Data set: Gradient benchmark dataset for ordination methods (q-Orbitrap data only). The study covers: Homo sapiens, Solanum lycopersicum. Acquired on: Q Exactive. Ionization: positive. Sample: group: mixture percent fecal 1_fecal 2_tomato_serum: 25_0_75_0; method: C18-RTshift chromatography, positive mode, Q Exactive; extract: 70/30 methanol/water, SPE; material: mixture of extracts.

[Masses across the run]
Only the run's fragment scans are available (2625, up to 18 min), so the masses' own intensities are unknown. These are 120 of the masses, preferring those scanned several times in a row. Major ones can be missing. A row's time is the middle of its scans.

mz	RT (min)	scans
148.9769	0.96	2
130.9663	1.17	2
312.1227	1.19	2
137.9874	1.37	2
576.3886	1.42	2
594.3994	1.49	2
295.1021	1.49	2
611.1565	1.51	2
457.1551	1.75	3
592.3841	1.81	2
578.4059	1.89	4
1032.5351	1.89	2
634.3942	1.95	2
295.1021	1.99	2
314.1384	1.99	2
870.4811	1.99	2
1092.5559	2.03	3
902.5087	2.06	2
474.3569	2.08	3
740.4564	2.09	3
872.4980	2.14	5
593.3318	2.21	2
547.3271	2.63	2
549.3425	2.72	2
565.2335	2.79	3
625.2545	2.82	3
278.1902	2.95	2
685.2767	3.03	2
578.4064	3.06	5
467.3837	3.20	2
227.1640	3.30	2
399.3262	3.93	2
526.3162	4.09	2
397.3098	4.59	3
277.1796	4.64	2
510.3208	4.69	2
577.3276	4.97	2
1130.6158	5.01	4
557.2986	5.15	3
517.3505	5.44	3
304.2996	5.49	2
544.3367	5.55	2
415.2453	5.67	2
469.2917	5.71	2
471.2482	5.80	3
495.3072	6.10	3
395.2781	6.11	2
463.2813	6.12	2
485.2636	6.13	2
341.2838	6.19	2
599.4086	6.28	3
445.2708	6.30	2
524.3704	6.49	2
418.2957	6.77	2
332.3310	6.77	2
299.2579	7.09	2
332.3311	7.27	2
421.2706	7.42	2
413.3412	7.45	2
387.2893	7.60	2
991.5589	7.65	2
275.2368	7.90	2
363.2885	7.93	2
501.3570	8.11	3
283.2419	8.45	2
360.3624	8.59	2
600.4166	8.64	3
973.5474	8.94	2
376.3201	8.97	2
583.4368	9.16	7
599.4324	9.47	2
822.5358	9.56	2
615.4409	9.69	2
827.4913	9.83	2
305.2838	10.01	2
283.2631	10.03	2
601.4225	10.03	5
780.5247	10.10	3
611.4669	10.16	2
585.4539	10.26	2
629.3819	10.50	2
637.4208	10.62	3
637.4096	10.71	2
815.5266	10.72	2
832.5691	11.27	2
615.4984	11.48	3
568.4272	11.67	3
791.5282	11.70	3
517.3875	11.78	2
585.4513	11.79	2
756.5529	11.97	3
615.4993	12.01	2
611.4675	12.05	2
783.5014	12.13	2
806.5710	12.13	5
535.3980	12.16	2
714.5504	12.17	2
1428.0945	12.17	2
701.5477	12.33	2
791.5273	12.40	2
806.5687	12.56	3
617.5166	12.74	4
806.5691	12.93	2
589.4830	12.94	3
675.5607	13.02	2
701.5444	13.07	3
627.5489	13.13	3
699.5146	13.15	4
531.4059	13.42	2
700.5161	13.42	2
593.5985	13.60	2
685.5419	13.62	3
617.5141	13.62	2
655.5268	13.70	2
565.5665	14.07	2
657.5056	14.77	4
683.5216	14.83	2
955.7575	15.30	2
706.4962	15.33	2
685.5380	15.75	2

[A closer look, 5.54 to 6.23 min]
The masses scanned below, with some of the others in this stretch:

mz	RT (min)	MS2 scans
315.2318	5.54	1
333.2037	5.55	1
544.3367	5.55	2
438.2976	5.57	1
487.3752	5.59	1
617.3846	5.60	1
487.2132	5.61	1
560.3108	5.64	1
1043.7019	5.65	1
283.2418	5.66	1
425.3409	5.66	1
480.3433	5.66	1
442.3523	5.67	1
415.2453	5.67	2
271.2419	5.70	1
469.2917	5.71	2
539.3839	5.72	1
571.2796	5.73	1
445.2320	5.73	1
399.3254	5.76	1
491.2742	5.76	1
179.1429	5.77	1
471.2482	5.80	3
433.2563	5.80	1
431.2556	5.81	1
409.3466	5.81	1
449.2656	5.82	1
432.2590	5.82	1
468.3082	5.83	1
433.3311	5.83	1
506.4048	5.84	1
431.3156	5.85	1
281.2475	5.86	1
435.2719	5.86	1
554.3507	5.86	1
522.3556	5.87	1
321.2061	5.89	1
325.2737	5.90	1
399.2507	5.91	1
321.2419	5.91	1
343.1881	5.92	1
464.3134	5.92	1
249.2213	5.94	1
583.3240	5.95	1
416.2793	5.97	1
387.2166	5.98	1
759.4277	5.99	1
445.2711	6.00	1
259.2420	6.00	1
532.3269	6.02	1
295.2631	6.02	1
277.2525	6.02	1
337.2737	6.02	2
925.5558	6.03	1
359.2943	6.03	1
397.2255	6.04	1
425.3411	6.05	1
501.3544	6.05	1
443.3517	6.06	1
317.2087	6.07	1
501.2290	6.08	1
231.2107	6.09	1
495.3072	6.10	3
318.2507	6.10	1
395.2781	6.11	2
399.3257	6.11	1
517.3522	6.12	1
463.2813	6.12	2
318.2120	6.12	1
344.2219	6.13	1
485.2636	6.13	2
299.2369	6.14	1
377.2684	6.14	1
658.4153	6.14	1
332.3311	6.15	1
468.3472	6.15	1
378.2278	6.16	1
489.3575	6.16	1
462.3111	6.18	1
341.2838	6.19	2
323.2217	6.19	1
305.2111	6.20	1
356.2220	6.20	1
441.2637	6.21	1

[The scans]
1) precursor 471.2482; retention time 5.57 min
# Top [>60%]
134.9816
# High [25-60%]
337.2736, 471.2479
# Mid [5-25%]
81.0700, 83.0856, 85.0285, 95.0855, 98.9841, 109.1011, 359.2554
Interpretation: Fragment formulas: 337.2736 C21H37O3+, 134.9816 CH5NaO4P+, 81.0700 C6H9+. [M+Na]+ of C22H41O7P; a weak lead is CCCCCC=CCC=CCCCCCCCC(=O)OCC(O)COP(=O)(O)OC or something close to it. (p = 0.52). Class: Glycerophospholipids.
Possible structures for C22H41O7P [M+Na]+ (probability):
  0.26 CCCCCC=CCC=CCCCCCCCC(=O)OCC(O)COP(=O)(O)OC
  0.06 CCCCCC=CCC=CCCCCCCCC(=O)OC(CO)COP(=O)(O)OC (in silico)
  0.68 not listed

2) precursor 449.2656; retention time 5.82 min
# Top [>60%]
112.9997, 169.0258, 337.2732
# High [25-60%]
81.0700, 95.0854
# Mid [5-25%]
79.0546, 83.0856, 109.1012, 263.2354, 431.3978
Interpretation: This mass peaks at the same time as that of scan 1, and the two masses fit one molecule, C22H41O7P, as [M+Na]+ there and [M+H]+ here. Fragment formulas: 337.2732 C21H37O3+, 169.0258 C4H10O5P+, 112.9997 CH6O4P+, 81.0700 C6H9+. [M+H]+ of C22H41O7P; a weak lead is CCCCCC=CCC=CCCCCCCCC(=O)OCC(O)COP(=O)(O)OC or something close to it. (p = 0.52). Class: Glycerophospholipids.
Possible structures for C22H41O7P [M+H]+ (probability):
  0.26 CCCCCC=CCC=CCCCCCCCC(=O)OCC(O)COP(=O)(O)OC
  0.05 CCCCCC=CCC=CCCCCCCCC(=O)OC(CO)COP(=O)(O)OC (in silico)
  0.69 not listed

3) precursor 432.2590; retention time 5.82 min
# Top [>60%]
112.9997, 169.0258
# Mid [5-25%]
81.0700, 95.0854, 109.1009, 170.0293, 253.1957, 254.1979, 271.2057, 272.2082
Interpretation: By mass alone: 109.1009 C8H13+, 95.0854 C7H11+, 81.0700 C6H9+.

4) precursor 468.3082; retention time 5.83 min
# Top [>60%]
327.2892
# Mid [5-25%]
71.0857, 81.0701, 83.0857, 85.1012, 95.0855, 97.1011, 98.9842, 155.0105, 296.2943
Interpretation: Assigned product ions: 327.2892 C20H39O3+, 296.2943 C19H38NO+. Lipid: LPE 17:0 (C22H46NO7P, [M+H]+). The spectrum gives chain length, not branching or attachment site.

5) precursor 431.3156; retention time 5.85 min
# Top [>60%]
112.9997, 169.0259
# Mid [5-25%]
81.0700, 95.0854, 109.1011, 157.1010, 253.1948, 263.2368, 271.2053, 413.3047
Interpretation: Fragments: 271.2053 C19H27O+, 253.1948 C19H25+. Best ion formula, uncertain: C27H43O4+. Some main peaks are unassigned, so the spectrum may be mixed.

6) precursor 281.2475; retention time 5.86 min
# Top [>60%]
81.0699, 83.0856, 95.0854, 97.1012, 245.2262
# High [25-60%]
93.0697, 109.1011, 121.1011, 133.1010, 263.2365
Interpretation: Ion formula C18H33O2+; adduct and structure open. (p = 1.00) Class: Fatty Acyls.

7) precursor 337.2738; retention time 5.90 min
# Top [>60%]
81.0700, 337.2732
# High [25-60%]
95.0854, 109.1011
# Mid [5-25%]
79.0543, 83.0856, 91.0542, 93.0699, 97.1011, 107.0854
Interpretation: Fragment formulas: 109.1011 C8H13+, 95.0854 C7H11+, 93.0699 C7H9+, 83.0856 C6H11+, 81.0700 C6H9+, 79.0543 C6H7+. Ion formula C21H37O3+; adduct and structure open. (p = 1.00)

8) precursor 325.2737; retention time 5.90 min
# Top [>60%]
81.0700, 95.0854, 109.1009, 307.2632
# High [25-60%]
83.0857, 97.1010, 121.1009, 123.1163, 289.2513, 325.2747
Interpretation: Peaks explained: 307.2632 C20H35O2+, 109.1009 C8H13+, 97.1010 C7H13+, 95.0854 C7H11+, 83.0857 C6H11+, 81.0700 C6H9+. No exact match. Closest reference: FA 20:2 ([M+H]+ 309.2788), shifted by +15.9949 (+O). Formula C20H36O3, [M+H]+. Most simply an extra oxygen (hydroxylated or oxidized form), position undetermined. Treat the relationship as a lead only.

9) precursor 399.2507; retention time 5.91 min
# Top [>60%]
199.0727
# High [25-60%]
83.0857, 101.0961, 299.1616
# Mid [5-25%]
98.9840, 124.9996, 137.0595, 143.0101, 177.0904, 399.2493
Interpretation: Fragment formulas: 299.1616 C12H28O6P+, 199.0727 C6H16O5P+, 101.0961 C6H13O+, 83.0857 C6H11+. Tentative: Tri(butoxyethyl)phosphate (C18H39O7P, [M+H]+), C(C)CCOCCOP(=O)(OCCOCCCC)OCCOCCCC, or a close isomer. Belongs to Organic phosphoric acids and derivatives.

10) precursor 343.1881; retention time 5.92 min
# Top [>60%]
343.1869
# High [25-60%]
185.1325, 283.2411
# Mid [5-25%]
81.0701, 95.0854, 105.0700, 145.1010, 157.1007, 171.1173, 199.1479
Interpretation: Ion formula C19H28NaO4+; adduct and structure open. This ion alone may not settle the call. (p = 0.96)

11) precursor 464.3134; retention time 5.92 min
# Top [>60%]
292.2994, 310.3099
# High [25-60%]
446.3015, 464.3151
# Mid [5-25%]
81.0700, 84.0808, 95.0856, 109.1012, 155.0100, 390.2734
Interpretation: Fragment formulas: 446.3015 C23H45NO5P+, 310.3099 C20H40NO+, 292.2994 C20H38N+, 81.0700 C6H9+. LPE O-18:2, C23H46NO6P, [M+H]+ (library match). (ether lysophosphatidylethanolamine)

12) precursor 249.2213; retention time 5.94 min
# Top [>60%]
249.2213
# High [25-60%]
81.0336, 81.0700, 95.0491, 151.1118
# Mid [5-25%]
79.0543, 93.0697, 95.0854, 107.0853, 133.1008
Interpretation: Peaks explained: 151.1118 C10H15O+, 81.0700 C6H9+, 81.0336 C5H5O+. Ion formula C17H29O+; adduct and structure open. (p = 0.98)

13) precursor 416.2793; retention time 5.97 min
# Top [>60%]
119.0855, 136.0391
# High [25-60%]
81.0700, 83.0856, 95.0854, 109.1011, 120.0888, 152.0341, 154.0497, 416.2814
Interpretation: Assigned ions: 136.0391 C7H6NO2+, 119.0855 C9H11+, 81.0700 C6H9+. Likely formula C25H37NO4 ([M+H]+, ion C25H38NO4+). (p = 0.86) Class: Benzene and substituted derivatives.

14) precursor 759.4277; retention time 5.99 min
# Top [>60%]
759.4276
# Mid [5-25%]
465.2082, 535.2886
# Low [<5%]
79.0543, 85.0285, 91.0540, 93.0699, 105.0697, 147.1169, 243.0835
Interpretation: Assigned ions: 465.2082 C22H34NaO9+, 79.0543 C6H7+. Likely formula C40H64O12 ([M+Na]+, ion C40H64NaO12+). (p = 0.73)

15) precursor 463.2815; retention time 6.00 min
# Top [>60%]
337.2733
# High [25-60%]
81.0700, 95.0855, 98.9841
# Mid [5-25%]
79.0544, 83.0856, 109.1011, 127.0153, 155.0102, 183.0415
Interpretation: Fragment formulas: 337.2733 C21H37O3+, 98.9841 H4O4P+, 81.0700 C6H9+. [M+H]+ of C23H43O7P; a weak lead is CCCCCC=CCC=CCCCCCCCC(=O)OCC(O)COP(=O)(O)OCC or something close to it. (p = 0.52). Class: Glycerophospholipids.
Possible structures for C23H43O7P [M+H]+ (probability):
  0.35 CCCCCC=CCC=CCCCCCCCC(=O)OCC(O)COP(=O)(O)OCC
  0.03 CCCCCC=CCC=CCCCCCCCC(=O)OC(CO)COP(=O)(O)OCC (in silico)
  0.62 not listed

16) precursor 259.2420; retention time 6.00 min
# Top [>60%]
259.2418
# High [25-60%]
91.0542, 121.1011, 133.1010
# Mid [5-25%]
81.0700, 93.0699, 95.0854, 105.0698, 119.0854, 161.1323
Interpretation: Fragments: 161.1323 C12H17+, 119.0854 C9H11+, 95.0854 C7H11+, 93.0699 C7H9+, 91.0542 C7H7+, 81.0700 C6H9+. Ion formula C19H31+; adduct and structure open. (p = 1.00)

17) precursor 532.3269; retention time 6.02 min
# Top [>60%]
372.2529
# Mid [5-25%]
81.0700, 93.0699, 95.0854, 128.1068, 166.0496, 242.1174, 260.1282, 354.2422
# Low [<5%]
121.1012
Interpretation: Peaks explained: 372.2529 C23H34NO3+, 354.2422 C23H32NO2+, 260.1282 C15H18NO3+, 242.1174 C15H16NO2+, 166.0496 C8H8NO3+, 81.0700 C6H9+. Ion formula C30H46NO7+; adduct and structure open. (p = 0.91)

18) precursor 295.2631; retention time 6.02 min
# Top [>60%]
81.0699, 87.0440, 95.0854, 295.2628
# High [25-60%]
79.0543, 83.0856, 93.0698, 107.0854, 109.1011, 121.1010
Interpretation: Fragments: 95.0854 C7H11+, 87.0440 C4H7O2+, 81.0699 C6H9+. Ion formula C19H35O2+; adduct and structure open. (p = 0.99)

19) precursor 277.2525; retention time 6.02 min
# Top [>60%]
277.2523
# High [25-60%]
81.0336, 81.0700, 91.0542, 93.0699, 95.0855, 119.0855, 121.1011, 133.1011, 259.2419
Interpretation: Fragments: 259.2419 C19H31+, 119.0855 C9H11+, 95.0855 C7H11+, 93.0699 C7H9+, 91.0542 C7H7+, 81.0700 C6H9+. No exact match. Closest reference: FA 18:1 ([M+H-H2O]+ 265.2526), shifted by +12.0000 (+C). Ion formula C19H33O+. The link is tentative.

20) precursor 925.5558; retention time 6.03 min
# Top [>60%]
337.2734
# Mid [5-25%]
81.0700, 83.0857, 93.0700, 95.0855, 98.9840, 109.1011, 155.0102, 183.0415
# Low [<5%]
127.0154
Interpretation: [2M+H]+ of C23H43O7P; a weak lead is CCCCCC=CCC=CCCCCCCCC(=O)OCC(O)COP(=O)(O)OCC or something close to it. (p = 0.51) Class: Glycerophospholipids. This ion alone may not settle the call.

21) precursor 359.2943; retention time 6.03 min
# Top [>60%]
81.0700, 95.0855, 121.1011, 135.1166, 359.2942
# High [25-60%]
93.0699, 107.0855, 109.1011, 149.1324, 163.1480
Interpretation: Assigned product ions: 107.0855 C8H11+, 95.0855 C7H11+, 81.0700 C6H9+. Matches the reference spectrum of Lithocholic acid. Formula C24H40O3, ion [M+H-H2O]+, structure CC(CCC(=O)O)C1CCC2C3CCC4CC(O)CCC4(C)C3CCC12C. Belongs to Lipids and lipid-like molecules / Steroids and steroid derivatives.

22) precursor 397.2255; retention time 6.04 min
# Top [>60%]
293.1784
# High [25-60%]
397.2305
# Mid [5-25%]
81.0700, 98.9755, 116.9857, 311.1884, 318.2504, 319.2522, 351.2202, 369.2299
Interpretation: Neutral losses: CO to 369.2299, CH2O2 to 351.2202. By mass alone: 81.0700 C6H9+.

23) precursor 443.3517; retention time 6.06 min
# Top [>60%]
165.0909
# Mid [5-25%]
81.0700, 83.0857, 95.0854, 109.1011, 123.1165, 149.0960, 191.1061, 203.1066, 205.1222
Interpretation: Peaks explained: 205.1222 C13H17O2+, 165.0909 C10H13O2+, 149.0960 C10H13O+, 109.1011 C8H13+, 95.0854 C7H11+, 81.0700 C6H9+. Ion formula C29H47O3+; adduct and structure open. (p = 1.00) Class: Prenol lipids.

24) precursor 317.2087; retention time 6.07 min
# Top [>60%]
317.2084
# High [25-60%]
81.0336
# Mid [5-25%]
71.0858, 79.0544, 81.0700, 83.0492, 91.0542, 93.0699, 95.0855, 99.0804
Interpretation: Assigned ions: 93.0699 C7H9+, 81.0700 C6H9+, 81.0336 C5H5O+, 71.0858 C5H11+. Likely formula C18H30O3 ([M+Na]+, ion C18H30NaO3+). (p = 0.87)

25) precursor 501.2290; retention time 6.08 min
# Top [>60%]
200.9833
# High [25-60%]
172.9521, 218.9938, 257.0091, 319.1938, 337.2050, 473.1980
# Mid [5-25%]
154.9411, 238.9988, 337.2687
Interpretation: Neutral losses: C2H4 to 473.1980.

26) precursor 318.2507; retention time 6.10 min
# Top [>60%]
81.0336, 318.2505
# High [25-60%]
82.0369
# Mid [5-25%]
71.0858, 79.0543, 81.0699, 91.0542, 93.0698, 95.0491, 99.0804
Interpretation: Ion formula C21H33O2+; adduct and structure open. What was isolated is the M+1 isotope of that ion. (p = 0.97)

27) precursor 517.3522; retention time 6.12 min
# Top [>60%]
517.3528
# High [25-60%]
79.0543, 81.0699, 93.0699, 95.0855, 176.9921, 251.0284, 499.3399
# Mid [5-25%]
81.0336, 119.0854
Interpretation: Assigned ions: 499.3399 C31H47O5+, 119.0854 C9H11+, 95.0855 C7H11+, 93.0699 C7H9+, 81.0699 C6H9+, 79.0543 C6H7+. Best ion formula, uncertain: C31H49O6+.

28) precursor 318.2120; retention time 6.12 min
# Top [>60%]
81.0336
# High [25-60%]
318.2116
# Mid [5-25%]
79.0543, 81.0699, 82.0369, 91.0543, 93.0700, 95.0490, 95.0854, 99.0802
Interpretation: Likely formula C18H30O3 ([M+Na]+, ion C18H30NaO3+). What was isolated is the M+1 isotope of that ion. (p = 0.77)

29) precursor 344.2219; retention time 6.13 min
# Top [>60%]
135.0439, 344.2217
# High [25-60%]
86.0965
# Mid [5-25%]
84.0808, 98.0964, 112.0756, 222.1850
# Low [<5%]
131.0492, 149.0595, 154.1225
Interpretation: Fragments: 135.0439 C8H7O2+, 112.0756 C6H10NO+, 86.0965 C5H12N+. Likely formula C21H29NO3 ([M+H]+, ion C21H30NO3+). (p = 0.99) Class: Benzodioxoles.

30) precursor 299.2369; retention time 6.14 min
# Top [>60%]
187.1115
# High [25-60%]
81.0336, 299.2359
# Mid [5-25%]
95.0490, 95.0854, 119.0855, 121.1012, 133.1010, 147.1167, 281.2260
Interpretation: Peaks explained: 187.1115 C13H15O+, 95.0854 C7H11+, 81.0336 C5H5O+. Ion formula C21H31O+; adduct and structure open. May be an in-source fragment. (p = 0.97)

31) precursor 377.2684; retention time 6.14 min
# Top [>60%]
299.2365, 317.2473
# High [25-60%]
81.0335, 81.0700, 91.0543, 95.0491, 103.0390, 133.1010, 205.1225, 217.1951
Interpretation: Fragment formulas: 317.2473 C21H33O2+, 299.2365 C21H31O+, 217.1951 C16H25+, 103.0390 C4H7O3+, 95.0491 C6H7O+, 81.0335 C5H5O+. Ion formula C23H37O4+; adduct and structure open. (p = 0.99)

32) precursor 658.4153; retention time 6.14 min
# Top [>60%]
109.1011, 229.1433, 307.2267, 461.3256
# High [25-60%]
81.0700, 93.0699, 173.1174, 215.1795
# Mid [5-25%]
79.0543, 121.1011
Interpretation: Fragments: 461.3256 C28H45O5+, 307.2267 C19H31O3+, 229.1433 C12H21O4+, 173.1174 C9H17O3+, 109.1011 C8H13+, 93.0699 C7H9+. Likely formula C34H56O11 ([M+NH4]+, ion C34H60NO11+). (p = 0.83)

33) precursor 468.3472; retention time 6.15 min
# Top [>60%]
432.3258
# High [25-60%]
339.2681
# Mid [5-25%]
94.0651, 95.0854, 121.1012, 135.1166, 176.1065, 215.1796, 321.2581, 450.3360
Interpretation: Neutral losses: H2O to 450.3360, 2 H2O to 432.3258. Fragment formulas: 432.3258 C30H42NO+, 339.2681 C24H35O+. [M+H]+ of C30H45NO3; a weak lead is CC(CCC(=O)Nc1ccccc1)C1CCC2C3CCC4CC(O)CCC4(C)C3CC(O)C12C or something close to it. (p = 0.52). Class: Steroids and steroid derivatives.
Possible structures for C30H45NO3 [M+H]+ (probability):
  0.46 CC(CCC(=O)Nc1ccccc1)C1CCC2C3CCC4CC(O)CCC4(C)C3CC(O)C12C
  0.54 not listed

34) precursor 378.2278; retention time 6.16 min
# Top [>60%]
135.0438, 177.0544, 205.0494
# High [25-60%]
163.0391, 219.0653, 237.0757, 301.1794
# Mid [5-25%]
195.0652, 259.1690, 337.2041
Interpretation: Fragments: 301.1794 C19H25O3+, 237.0757 C12H13O5+, 219.0653 C12H11O4+, 205.0494 C11H9O4+, 177.0544 C10H9O3+, 135.0438 C8H7O2+. Likely formula C21H28O5 ([M+NH4]+, ion C21H32NO5+). (p = 0.98) Class: Prenol lipids.

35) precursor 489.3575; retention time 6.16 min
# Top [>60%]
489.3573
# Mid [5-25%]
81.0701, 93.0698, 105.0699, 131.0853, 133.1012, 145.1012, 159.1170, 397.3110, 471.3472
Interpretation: Fragments: 397.3110 C27H41O2+, 81.0701 C6H9+. Ion formula C30H49O5+; adduct and structure open. (p = 0.99)

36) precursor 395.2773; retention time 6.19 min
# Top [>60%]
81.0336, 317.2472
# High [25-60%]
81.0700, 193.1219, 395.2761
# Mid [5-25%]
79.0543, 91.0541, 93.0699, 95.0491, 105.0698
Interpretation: Best ion formula, uncertain: C23H39O5+. This ion alone may not settle the call. (p = 0.58)

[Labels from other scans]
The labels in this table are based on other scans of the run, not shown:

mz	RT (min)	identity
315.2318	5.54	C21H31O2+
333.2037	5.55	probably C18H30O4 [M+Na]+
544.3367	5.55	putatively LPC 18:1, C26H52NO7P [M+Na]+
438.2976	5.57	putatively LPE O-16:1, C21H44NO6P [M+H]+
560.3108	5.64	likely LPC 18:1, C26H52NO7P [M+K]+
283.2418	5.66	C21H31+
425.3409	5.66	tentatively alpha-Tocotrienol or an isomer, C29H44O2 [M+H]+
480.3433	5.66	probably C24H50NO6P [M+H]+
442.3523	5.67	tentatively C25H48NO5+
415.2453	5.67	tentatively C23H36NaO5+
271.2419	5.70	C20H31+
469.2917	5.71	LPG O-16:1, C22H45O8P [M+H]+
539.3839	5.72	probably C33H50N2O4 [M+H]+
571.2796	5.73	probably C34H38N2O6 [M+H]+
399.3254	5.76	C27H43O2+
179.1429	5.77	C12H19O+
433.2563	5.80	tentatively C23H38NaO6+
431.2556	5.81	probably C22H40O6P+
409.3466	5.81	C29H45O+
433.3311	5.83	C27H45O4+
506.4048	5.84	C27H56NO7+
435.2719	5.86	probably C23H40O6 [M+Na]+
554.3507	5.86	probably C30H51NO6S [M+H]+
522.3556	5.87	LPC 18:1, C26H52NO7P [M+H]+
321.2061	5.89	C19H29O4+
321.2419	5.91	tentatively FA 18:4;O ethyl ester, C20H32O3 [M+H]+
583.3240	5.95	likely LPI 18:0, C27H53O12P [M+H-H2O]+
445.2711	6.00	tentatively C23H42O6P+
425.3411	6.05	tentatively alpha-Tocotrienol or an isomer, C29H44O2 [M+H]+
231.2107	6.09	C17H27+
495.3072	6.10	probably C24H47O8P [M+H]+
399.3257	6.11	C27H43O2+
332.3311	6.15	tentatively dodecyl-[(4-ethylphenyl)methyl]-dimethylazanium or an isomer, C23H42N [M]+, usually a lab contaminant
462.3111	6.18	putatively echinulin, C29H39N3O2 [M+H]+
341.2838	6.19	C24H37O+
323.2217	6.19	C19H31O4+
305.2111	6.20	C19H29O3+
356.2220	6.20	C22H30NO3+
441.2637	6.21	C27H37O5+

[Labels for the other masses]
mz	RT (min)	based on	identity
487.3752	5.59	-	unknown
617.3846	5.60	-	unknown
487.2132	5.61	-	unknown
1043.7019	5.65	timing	probably [2M+H]+ of the molecule that gives 560.3108 (likely LPC 18:1)
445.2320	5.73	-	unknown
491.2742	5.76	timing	probably [M+Na]+ of the molecule that gives 469.2917 (LPG O-16:1)
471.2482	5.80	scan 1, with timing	probably [M+Na]+ of the molecule that gives 449.2656 (tentatively CCCCCC=CCC=CCCCCCCCC(=O)OCC(O)COP(=O)(O)OC or an isomer)
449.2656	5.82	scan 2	tentatively CCCCCC=CCC=CCCCCCCCC(=O)OCC(O)COP(=O)(O)OC or an isomer, C22H41O7P [M+H]+
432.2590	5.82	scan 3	unknown
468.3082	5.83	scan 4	LPE 17:0, C22H46NO7P [M+H]+
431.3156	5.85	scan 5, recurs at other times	tentatively C27H43O4+ (the spectrum may be mixed) (perhaps background, or a peak's tail)
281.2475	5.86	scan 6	C18H33O2+
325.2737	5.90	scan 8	probably C20H36O3 [M+H]+
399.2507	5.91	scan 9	tentatively Tri(butoxyethyl)phosphate or an isomer, C18H39O7P [M+H]+, usually a lab contaminant
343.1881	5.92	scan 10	probably C19H28NaO4+
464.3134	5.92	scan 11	putatively LPE O-18:2, C23H46NO6P [M+H]+
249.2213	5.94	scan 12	C17H29O+
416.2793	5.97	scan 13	probably C25H37NO4 [M+H]+
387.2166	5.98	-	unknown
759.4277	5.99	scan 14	probably C40H64O12 [M+Na]+
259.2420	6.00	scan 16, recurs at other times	C19H31+ (perhaps background, or a peak's tail)
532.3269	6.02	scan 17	C30H46NO7+
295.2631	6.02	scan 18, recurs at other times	C19H35O2+ (perhaps background, or a peak's tail)
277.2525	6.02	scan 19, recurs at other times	C19H33O+ (perhaps background, or a peak's tail)
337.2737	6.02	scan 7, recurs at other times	C21H37O3+ (perhaps background, or a peak's tail)
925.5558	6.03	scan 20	tentatively CCCCCC=CCC=CCCCCCCCC(=O)OCC(O)COP(=O)(O)OCC or an isomer, C23H43O7P [2M+H]+
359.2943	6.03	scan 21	putatively Lithocholic acid, C24H40O3 [M+H-H2O]+
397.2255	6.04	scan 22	unknown
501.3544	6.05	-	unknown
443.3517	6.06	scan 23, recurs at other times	C29H47O3+ (perhaps background, or a peak's tail)
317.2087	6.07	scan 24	probably C18H30O3 [M+Na]+
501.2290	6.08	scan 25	unknown
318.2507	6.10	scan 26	perhaps an isotope peak of C21H33O2+
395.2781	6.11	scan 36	tentatively C23H39O5+
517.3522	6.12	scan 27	tentatively C31H49O6+
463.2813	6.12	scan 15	tentatively CCCCCC=CCC=CCCCCCCCC(=O)OCC(O)COP(=O)(O)OCC or an isomer, C23H43O7P [M+H]+
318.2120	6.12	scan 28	perhaps an isotope peak of C18H30NaO3+
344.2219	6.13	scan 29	probably C21H29NO3 [M+H]+
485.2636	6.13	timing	probably [M+Na]+ of the molecule that gives 463.2813 (tentatively CCCCCC=CCC=CCCCCCCCC(=O)OCC(O)COP(=O)(O)OCC or an isomer)
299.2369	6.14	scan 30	C21H31O+
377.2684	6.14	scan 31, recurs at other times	C23H37O4+ (perhaps background, or a peak's tail)
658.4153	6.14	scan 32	probably C34H56O11 [M+NH4]+
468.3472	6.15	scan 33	tentatively CC(CCC(=O)Nc1ccccc1)C1CCC2C3CCC4CC(O)CCC4(C)C3CC(O)C12C or an isomer, C30H45NO3 [M+H]+
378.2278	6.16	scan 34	probably C21H28O5 [M+NH4]+
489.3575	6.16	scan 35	C30H49O5+

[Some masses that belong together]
- At 5.64 min, 2 masses probably come from one molecule, likely LPC 18:1 (C26H52NO7P): 560.3108 [M+K]+ and 1043.7019 [2M+H]+.
- At 5.71 min, 2 masses probably come from one molecule, LPG O-16:1 (C22H45O8P): 469.2917 [M+H]+ and 491.2742 [M+Na]+.
- At 5.82 min, 2 masses probably come from one molecule, tentatively CCCCCC=CCC=CCCCCCCCC(=O)OCC(O)COP(=O)(O)OC or an isomer (C22H41O7P): 449.2656 [M+H]+ and 471.2482 [M+Na]+.
- At 6.12 min, 2 masses probably come from one molecule, tentatively CCCCCC=CCC=CCCCCCCCC(=O)OCC(O)COP(=O)(O)OCC or an isomer (C23H43O7P): 463.2813 [M+H]+ and 485.2636 [M+Na]+.